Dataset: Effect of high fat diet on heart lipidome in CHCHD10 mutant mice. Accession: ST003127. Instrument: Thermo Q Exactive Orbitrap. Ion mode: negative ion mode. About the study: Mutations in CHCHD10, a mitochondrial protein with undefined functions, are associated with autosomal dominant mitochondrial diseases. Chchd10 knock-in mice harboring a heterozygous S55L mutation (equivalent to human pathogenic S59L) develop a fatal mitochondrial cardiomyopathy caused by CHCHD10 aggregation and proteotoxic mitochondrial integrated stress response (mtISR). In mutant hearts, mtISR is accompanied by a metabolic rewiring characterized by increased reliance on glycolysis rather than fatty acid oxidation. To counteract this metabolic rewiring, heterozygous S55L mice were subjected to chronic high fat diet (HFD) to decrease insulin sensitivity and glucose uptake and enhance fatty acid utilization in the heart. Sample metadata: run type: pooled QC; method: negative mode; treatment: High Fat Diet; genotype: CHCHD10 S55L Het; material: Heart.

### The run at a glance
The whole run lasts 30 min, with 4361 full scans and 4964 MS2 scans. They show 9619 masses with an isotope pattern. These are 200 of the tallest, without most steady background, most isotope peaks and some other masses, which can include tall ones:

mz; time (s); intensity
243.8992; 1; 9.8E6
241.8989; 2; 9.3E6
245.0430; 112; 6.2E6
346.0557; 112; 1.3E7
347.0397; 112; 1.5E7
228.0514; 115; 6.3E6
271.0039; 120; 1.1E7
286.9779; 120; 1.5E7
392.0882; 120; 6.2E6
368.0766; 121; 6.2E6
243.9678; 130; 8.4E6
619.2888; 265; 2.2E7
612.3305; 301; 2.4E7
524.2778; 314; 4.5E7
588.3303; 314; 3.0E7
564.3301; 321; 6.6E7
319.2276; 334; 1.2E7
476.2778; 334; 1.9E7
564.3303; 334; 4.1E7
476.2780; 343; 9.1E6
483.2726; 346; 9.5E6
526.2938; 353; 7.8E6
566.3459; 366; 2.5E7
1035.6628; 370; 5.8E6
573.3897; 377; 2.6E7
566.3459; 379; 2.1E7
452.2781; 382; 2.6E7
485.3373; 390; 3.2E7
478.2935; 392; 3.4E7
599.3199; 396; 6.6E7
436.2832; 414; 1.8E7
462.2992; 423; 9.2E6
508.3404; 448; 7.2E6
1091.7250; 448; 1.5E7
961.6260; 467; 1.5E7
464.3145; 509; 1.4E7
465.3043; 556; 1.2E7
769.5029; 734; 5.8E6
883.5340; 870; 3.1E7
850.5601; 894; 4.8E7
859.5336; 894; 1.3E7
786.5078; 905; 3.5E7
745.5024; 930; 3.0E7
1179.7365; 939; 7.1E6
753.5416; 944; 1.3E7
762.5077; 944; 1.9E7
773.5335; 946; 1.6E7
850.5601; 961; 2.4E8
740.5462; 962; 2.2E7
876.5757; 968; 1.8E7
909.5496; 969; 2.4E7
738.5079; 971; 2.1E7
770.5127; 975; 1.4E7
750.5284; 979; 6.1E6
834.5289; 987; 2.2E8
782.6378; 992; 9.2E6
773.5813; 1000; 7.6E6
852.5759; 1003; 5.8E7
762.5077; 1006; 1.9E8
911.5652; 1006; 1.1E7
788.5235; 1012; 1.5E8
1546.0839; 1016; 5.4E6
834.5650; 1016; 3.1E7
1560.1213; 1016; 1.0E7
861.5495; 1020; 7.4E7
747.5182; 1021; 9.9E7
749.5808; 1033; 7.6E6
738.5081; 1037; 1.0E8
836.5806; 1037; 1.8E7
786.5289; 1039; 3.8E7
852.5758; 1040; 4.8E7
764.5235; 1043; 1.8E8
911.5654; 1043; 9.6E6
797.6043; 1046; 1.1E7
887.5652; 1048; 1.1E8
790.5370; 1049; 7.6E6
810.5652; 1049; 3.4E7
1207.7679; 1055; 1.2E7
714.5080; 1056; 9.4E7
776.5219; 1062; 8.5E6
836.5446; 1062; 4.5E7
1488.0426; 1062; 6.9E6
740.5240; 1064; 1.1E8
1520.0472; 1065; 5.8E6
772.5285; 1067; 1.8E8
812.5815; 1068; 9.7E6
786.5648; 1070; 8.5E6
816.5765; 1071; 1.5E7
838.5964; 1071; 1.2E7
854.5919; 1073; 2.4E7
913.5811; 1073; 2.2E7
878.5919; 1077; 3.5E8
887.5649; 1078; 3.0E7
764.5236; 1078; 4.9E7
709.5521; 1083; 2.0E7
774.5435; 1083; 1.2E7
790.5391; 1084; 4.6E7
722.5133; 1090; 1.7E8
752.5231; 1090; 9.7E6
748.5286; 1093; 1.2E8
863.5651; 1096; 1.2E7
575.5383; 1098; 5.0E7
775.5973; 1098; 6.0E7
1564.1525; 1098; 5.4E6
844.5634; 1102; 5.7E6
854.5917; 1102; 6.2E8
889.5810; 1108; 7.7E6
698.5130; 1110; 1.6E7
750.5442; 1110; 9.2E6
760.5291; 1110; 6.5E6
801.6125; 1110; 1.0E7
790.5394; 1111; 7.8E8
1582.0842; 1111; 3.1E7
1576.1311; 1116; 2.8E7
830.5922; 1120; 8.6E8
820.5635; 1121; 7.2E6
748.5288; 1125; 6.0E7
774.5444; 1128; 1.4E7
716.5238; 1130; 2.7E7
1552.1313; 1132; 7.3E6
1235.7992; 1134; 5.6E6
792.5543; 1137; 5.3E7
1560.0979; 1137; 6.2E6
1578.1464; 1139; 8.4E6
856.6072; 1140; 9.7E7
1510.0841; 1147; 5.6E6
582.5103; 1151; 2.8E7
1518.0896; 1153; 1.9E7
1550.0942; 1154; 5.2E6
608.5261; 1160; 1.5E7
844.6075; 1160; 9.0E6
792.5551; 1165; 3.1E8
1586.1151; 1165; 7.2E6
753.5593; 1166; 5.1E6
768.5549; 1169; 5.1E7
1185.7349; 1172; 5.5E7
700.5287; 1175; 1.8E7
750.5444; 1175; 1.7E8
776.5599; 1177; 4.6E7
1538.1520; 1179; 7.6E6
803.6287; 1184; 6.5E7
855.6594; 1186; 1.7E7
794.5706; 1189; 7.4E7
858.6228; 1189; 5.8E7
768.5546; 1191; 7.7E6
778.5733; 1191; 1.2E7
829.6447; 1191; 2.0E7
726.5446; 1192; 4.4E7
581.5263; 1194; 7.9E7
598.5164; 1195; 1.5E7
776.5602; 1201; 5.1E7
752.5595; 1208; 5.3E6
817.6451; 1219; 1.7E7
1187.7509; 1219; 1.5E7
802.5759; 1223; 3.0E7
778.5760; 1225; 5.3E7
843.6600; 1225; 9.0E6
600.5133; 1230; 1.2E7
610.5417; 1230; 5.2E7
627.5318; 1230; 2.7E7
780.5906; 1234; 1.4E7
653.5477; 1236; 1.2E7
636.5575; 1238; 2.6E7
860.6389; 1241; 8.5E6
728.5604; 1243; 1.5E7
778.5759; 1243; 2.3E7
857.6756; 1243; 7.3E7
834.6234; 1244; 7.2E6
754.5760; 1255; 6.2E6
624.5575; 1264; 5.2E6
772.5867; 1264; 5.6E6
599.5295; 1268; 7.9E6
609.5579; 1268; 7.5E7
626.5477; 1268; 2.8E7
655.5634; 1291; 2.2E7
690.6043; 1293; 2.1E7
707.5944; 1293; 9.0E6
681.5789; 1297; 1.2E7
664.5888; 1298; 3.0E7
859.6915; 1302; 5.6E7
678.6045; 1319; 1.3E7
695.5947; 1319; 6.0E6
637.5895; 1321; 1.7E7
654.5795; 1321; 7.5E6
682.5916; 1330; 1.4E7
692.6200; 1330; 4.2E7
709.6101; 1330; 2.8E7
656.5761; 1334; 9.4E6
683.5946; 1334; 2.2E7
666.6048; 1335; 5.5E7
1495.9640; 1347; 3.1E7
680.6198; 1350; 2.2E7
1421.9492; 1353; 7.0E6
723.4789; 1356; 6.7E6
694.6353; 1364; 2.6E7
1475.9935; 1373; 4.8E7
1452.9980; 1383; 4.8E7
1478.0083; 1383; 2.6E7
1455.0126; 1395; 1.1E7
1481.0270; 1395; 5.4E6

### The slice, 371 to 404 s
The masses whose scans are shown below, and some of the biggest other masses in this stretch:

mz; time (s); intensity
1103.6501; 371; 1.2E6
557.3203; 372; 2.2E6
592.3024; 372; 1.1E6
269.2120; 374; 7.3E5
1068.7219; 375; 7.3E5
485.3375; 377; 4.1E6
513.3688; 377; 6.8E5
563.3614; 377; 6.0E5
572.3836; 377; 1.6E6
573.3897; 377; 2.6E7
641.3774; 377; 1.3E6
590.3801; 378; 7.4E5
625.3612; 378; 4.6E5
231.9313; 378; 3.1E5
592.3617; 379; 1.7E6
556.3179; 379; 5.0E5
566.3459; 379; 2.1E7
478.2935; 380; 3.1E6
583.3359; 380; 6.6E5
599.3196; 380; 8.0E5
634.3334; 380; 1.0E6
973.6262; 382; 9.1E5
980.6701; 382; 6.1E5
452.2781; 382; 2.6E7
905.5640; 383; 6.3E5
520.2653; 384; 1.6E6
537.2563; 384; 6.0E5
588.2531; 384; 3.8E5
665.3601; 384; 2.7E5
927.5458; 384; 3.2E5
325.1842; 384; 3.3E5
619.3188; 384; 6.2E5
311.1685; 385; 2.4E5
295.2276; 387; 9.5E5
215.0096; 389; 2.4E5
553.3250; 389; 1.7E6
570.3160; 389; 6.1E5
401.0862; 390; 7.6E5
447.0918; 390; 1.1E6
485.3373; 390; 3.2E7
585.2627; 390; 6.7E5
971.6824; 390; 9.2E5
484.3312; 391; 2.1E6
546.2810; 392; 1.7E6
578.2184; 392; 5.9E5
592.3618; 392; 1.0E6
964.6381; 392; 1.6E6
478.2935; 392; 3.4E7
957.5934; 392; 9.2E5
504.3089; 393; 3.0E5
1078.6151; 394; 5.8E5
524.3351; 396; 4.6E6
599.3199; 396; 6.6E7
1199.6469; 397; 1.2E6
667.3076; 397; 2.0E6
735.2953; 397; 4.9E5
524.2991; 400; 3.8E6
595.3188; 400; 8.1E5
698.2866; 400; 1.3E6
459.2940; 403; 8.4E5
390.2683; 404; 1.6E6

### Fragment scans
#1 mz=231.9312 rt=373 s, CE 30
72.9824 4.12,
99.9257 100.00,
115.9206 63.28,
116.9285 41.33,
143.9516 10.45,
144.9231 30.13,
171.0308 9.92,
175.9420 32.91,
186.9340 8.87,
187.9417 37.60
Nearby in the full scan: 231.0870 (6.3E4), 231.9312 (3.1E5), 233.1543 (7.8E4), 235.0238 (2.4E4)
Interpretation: Likely inorganic or metal-containing ion. (p = 0.80)

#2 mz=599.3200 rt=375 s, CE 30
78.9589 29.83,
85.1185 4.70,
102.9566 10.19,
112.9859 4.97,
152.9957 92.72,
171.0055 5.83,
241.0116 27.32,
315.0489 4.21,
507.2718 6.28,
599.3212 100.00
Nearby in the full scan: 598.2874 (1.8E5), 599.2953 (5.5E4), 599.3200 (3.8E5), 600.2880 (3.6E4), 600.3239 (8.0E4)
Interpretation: Probably LPI 18:0, C27H53O12P, as [M-H]-. (p = 0.71).
Peak formulas, by exact mass: m/z 78.9589 O3P-; m/z 152.9957 C3H6O5P-; m/z 171.0055 C3H8O6P-; m/z 241.0116 C6H10O8P-; m/z 315.0489 C9H16O10P-; m/z 507.2718 C24H44O9P-; m/z 599.3212 C27H52O12P- (precursor)

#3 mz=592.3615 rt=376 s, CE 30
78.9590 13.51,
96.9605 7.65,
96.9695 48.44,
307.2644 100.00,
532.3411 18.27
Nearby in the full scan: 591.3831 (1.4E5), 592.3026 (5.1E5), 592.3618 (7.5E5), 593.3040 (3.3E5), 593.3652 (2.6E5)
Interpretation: LPC 20:2, C28H54NO7P, [M+HCOO]-; lysophosphatidylcholine by its class-specific fragments. Double-bond position and branching are not determined.
Peak formulas, by exact mass: m/z 78.9590 O3P-; m/z 96.9695 H2O4P-; m/z 307.2644 C20H35O2-; m/z 532.3411 C27H51NO7P-

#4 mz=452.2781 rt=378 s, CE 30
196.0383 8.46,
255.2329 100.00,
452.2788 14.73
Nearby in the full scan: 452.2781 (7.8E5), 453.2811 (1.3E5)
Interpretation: Probably LPE 16:0, C21H44NO7P, as [M-H]-. (p = 0.78).
Peak formulas, by exact mass: m/z 196.0383 C5H11NO5P-; m/z 255.2329 C16H31O2-; m/z 452.2788 C21H43NO7P- (precursor)

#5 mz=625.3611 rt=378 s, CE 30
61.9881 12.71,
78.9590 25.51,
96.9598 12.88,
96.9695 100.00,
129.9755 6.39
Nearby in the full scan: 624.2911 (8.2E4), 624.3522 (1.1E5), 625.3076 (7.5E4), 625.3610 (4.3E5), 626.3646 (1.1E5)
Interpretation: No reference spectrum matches. Candidate ion formulas, none certain: C24H58N4O10PS-, score 0.23.

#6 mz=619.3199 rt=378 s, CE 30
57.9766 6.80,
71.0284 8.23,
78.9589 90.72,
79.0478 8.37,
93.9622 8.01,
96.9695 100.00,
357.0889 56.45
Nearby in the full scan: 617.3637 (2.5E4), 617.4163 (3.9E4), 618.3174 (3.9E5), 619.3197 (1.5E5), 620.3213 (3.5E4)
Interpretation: Likely CCCCCC=CCC=CCCCCCCCC(=O)SCCNC(=O)CCNC(=O)C(O)C(C)(C)COP(=O)(O)O or a close isomer (C29H53N2O8PS, [M-H]-). (p = 0.74).
Peak formulas, by exact mass: m/z 57.9766 CNS-; m/z 78.9589 O3P-; m/z 96.9695 H2O4P-; m/z 357.0889 C11H22N2O7PS-

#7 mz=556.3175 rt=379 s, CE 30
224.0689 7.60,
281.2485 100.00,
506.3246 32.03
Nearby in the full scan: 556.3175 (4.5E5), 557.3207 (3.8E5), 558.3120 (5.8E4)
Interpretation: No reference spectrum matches. Formula: undetermined.

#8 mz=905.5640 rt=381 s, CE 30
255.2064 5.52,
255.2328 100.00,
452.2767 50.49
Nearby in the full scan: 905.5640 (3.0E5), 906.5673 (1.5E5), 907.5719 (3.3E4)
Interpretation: Comes out with scan 4, and the two masses fit one molecule, C21H44NO7P, as [M-H]- there and [2M-H]- here. That would make the ion C42H87N2O14P2-.
Peak formulas, by exact mass: m/z 255.2328 C16H31O2-

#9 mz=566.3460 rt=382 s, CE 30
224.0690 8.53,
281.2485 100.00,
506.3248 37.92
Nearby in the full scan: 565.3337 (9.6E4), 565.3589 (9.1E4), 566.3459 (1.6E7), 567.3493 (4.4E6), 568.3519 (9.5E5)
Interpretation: Lipid: LPC 18:1 (C26H52NO7P, [M+HCOO]-).
Peak formulas, by exact mass: m/z 224.0690 C7H15NO5P-; m/z 281.2485 C18H33O2-; m/z 506.3248 C25H49NO7P-

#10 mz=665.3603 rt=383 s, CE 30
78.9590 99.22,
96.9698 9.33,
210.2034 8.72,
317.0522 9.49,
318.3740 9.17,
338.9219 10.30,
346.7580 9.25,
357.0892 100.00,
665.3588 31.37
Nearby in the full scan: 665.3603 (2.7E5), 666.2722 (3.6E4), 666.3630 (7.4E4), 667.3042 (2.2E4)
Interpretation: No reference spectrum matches. Candidate ion formulas, none certain: C39H54O7P-, score 0.40.

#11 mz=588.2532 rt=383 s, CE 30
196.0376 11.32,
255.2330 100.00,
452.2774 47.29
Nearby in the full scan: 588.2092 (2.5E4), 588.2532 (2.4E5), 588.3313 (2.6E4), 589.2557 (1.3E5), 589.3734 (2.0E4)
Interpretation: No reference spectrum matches. Candidate ion formulas, none certain: C24H48NO9P2S-, score 0.11.

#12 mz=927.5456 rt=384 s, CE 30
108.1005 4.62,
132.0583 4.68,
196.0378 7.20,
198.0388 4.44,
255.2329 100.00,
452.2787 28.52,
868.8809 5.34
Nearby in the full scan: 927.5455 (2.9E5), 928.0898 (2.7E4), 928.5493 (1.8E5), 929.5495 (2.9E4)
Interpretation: Appears at about the same time as scan 4, and the two masses fit one molecule, C21H44NO7P, as [M-H]- there and [2M+Na-2H]- here. That would make the ion C42H86N2NaO14P2-.
Peak formulas, by exact mass: m/z 198.0388 C6H9NNaO5-; m/z 255.2329 C16H31O2-

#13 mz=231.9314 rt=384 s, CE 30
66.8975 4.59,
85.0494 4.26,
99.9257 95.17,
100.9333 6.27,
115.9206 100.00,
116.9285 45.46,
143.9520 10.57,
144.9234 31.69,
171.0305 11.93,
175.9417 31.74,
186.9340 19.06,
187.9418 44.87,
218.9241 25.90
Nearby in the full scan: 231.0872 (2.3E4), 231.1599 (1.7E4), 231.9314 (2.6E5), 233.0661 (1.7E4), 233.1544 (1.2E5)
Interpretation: Likely inorganic or metal-containing ion. (p = 0.80)

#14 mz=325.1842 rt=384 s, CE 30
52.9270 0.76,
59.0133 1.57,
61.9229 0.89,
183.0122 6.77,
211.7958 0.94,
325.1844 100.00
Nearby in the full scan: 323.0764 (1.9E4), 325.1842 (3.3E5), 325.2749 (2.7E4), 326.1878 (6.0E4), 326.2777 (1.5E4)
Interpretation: Tentative composition C18H29O3S-. (p = 0.55).
Peak formulas, by exact mass: m/z 59.0133 C2H3O2-; m/z 183.0122 C8H7O3S-; m/z 325.1844 C18H29O3S- (precursor)

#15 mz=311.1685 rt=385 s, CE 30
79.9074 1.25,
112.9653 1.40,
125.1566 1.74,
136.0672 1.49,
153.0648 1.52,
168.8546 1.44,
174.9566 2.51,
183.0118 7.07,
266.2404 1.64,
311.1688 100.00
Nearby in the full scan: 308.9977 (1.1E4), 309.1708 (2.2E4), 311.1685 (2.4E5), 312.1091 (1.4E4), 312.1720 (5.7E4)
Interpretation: Tentative composition C17H27O3S-. A better scan would help confirm this.

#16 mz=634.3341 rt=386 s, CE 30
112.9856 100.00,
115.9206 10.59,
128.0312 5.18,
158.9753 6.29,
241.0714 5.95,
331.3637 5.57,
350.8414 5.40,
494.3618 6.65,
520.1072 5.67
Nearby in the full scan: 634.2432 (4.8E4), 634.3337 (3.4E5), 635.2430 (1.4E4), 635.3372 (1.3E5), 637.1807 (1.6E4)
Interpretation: Elutes with scan 9, and together they fit one molecule, C26H52NO7P, as [M+HCOO]- there and [M+HCOO+HCOONa]- here. The ion is then C28H54NNaO11P-.
Peak formulas, by exact mass: m/z 112.9856 C2H2NaO4-; m/z 241.0714 C11H13O6-; m/z 494.3618 C25H53NO6P-

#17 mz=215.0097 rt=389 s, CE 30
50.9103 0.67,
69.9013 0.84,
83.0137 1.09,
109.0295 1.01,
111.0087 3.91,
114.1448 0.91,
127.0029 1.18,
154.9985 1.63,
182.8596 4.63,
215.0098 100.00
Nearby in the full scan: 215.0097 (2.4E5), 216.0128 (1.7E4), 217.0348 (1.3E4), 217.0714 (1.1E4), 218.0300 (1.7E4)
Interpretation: Ion C10H3N2O4-, likely [M-H]- of C10H4N2O4; structure open.

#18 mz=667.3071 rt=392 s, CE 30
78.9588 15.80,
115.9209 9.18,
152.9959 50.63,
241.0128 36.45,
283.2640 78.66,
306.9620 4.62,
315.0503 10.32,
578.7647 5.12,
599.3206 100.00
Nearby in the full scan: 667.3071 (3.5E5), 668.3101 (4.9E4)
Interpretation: Probably LPI 18:0, C27H53O12P, as [M-H+HCOONa]-. Another ion of the same compound would help confirm this. (p = 0.79).
Peak formulas, by exact mass: m/z 78.9588 O3P-; m/z 283.2640 C18H35O2-; m/z 315.0503 C16H11O7-; m/z 599.3206 C27H52O12P-

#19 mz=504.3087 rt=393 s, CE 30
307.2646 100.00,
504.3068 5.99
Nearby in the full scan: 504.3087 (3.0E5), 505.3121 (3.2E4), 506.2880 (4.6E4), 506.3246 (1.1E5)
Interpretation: Tentatively the lipid LPE 20:2 (C25H48NO7P, [M-H]-). (p = 0.59).
Peak formulas, by exact mass: m/z 307.2646 C20H35O2-; m/z 504.3068 C25H47NO7P- (precursor)

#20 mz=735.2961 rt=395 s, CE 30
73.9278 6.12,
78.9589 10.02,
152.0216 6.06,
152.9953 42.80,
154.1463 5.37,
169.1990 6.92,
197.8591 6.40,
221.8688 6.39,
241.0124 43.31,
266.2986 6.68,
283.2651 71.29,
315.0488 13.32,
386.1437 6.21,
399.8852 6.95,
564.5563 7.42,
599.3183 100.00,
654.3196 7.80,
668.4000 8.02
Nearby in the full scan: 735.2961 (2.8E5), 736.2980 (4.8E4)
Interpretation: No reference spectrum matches. Candidate ion formulas, none certain: C28H52N2O18P-, score 0.25.

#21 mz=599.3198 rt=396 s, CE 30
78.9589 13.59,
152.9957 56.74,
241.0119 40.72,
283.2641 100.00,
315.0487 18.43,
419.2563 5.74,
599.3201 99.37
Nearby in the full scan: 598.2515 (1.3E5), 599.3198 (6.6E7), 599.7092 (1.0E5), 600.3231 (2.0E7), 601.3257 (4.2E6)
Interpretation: Comes out with scan 18, and together they fit one molecule, C27H53O12P, as [M-H+HCOONa]- there and [M-H]- here. Lipid: LPI 18:0 (C27H53O12P, [M-H]-). The spectrum gives chain length, not branching or attachment site.
Peak formulas, by exact mass: m/z 78.9589 O3P-; m/z 152.9957 C3H6O5P-; m/z 241.0119 C6H10O8P-; m/z 283.2641 C18H35O2-; m/z 315.0487 C9H16O10P-; m/z 419.2563 C21H40O6P-; m/z 599.3201 C27H52O12P- (precursor)

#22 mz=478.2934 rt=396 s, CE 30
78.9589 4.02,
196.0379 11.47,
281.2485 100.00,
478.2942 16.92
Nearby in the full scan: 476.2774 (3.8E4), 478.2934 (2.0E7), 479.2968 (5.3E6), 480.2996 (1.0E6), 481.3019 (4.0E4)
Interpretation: Level 3: LPE 18:1 | C23H46NO7P | [M-H]-.
Peak formulas, by exact mass: m/z 78.9589 O3P-; m/z 196.0379 C5H11NO5P-; m/z 281.2485 C18H33O2-; m/z 478.2942 C23H45NO7P- (precursor)

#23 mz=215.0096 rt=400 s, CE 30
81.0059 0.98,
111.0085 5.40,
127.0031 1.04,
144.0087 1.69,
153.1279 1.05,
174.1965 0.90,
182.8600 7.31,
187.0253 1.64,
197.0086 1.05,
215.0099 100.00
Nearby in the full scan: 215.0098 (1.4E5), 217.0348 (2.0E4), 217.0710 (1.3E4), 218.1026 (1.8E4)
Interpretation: Tentative composition C10H3N2O4-.

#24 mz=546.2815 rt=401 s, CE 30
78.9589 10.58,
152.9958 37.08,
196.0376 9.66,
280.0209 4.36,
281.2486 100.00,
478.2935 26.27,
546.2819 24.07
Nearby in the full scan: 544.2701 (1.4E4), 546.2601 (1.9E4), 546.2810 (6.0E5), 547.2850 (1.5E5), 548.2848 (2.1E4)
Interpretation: Appears at about the same time as scan 22, and the two masses fit one molecule, C23H46NO7P, as [M-H]- there and [M-H+HCOONa]- here. Tentatively the lipid LPE 18:1 (C23H46NO7P, [M-H+HCOONa]-). Another ion of the same compound would help confirm this. (p = 0.66).
Peak formulas, by exact mass: m/z 78.9589 O3P-; m/z 280.0209 C6H12NNaO8P-; m/z 281.2486 C18H33O2-; m/z 478.2935 C23H45NO7P-; m/z 546.2819 C24H46NNaO9P- (precursor)

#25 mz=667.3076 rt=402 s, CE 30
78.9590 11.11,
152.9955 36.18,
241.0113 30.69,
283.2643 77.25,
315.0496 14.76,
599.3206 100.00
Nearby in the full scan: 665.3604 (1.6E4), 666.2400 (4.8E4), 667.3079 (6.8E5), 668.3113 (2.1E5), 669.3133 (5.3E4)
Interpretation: Probably LPI 18:0, C27H53O12P, as [M-H+HCOONa]-. Another ion of the same compound would help confirm this. (p = 0.79).
Peak formulas, by exact mass: m/z 78.9590 O3P-; m/z 283.2643 C18H35O2-; m/z 599.3206 C27H52O12P-

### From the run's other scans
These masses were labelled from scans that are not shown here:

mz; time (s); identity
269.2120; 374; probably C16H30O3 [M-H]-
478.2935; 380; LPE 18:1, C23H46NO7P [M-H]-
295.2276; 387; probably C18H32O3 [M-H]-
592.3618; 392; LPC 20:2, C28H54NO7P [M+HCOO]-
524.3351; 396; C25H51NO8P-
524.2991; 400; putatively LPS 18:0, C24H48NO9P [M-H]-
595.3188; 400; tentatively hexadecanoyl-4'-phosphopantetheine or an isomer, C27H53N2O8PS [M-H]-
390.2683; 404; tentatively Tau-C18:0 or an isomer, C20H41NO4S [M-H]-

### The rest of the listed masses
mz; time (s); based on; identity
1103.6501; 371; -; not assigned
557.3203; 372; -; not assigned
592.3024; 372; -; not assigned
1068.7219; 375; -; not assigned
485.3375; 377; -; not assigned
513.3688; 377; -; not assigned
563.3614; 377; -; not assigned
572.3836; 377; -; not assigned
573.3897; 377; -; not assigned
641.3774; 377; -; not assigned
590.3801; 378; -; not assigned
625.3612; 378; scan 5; not assigned
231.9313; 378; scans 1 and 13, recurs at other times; probably an inorganic or metal-containing ion (perhaps background, or a peak's tail)
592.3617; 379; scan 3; LPC 20:2, C28H54NO7P [M+HCOO]-
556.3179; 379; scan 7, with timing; probably [M+Cl]- of the molecule that gives 566.3459 (LPC 18:1)
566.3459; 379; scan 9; LPC 18:1, C26H52NO7P [M+HCOO]-
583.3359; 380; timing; probably [M+NO3]- of the molecule that gives 566.3459 (LPC 18:1)
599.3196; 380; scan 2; likely LPI 18:0, C27H53O12P [M-H]-
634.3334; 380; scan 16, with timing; probably [M+HCOO+HCOONa]- of the molecule that gives 566.3459 (LPC 18:1)
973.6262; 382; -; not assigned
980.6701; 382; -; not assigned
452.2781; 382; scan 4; likely LPE 16:0, C21H44NO7P [M-H]-
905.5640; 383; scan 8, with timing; probably [2M-H]- of the molecule that gives 452.2781 (likely LPE 16:0)
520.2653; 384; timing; probably [M-H+HCOONa]- of the molecule that gives 452.2781 (likely LPE 16:0)
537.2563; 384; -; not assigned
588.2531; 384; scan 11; not assigned
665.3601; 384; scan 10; not assigned
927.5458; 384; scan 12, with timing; probably [2M+Na-2H]- of the molecule that gives 452.2781 (likely LPE 16:0)
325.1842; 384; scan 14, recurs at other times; tentatively C18H29O3S- (perhaps background, or a peak's tail)
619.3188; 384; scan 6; likely CCCCCC=CCC=CCCCCCCCC(=O)SCCNC(=O)CCNC(=O)C(O)C(C)(C)COP(=O)(O)O or an isomer, C29H53N2O8PS [M-H]-
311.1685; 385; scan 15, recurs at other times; tentatively C17H27O3S- (perhaps background, or a peak's tail)
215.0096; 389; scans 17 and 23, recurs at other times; probably C10H4N2O4 [M-H]- (perhaps background, or a peak's tail)
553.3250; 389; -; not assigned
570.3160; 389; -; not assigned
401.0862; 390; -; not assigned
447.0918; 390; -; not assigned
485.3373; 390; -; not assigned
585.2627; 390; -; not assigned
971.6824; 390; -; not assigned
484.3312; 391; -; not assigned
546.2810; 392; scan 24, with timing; probably [M-H+HCOONa]- of the molecule that gives 478.2935 (LPE 18:1)
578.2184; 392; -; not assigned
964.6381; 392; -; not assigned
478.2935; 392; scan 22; LPE 18:1, C23H46NO7P [M-H]-
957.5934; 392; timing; probably [2M-H]- of the molecule that gives 478.2935 (LPE 18:1)
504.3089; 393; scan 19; tentatively LPE 20:2, C25H48NO7P [M-H]-
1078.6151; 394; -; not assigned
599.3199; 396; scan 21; LPI 18:0, C27H53O12P [M-H]-
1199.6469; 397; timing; probably [2M-H]- of the molecule that gives 599.3199 (LPI 18:0)
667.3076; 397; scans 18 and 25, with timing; probably [M-H+HCOONa]- of the molecule that gives 599.3199 (LPI 18:0)
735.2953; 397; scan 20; not assigned
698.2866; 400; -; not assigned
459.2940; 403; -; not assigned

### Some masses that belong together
- At 379 s, 4 masses probably come from one molecule, LPC 18:1 (C26H52NO7P): 566.3459 [M+HCOO]-, 556.3179 [M+Cl]-, 583.3359 [M+NO3]- and 634.3334 [M+HCOO+HCOONa]-.
- At 382 s, 4 masses probably come from one molecule, likely LPE 16:0 (C21H44NO7P): 452.2781 [M-H]-, 520.2653 [M-H+HCOONa]-, 905.5640 [2M-H]- and 927.5458 [2M+Na-2H]-.
- At 392 s, 3 masses probably come from one molecule, LPE 18:1 (C23H46NO7P): 478.2935 [M-H]-, 546.2810 [M-H+HCOONa]- and 957.5934 [2M-H]-.
- At 396 s, 3 masses probably come from one molecule, LPI 18:0 (C27H53O12P): 599.3199 [M-H]-, 667.3076 [M-H+HCOONa]- and 1199.6469 [2M-H]-.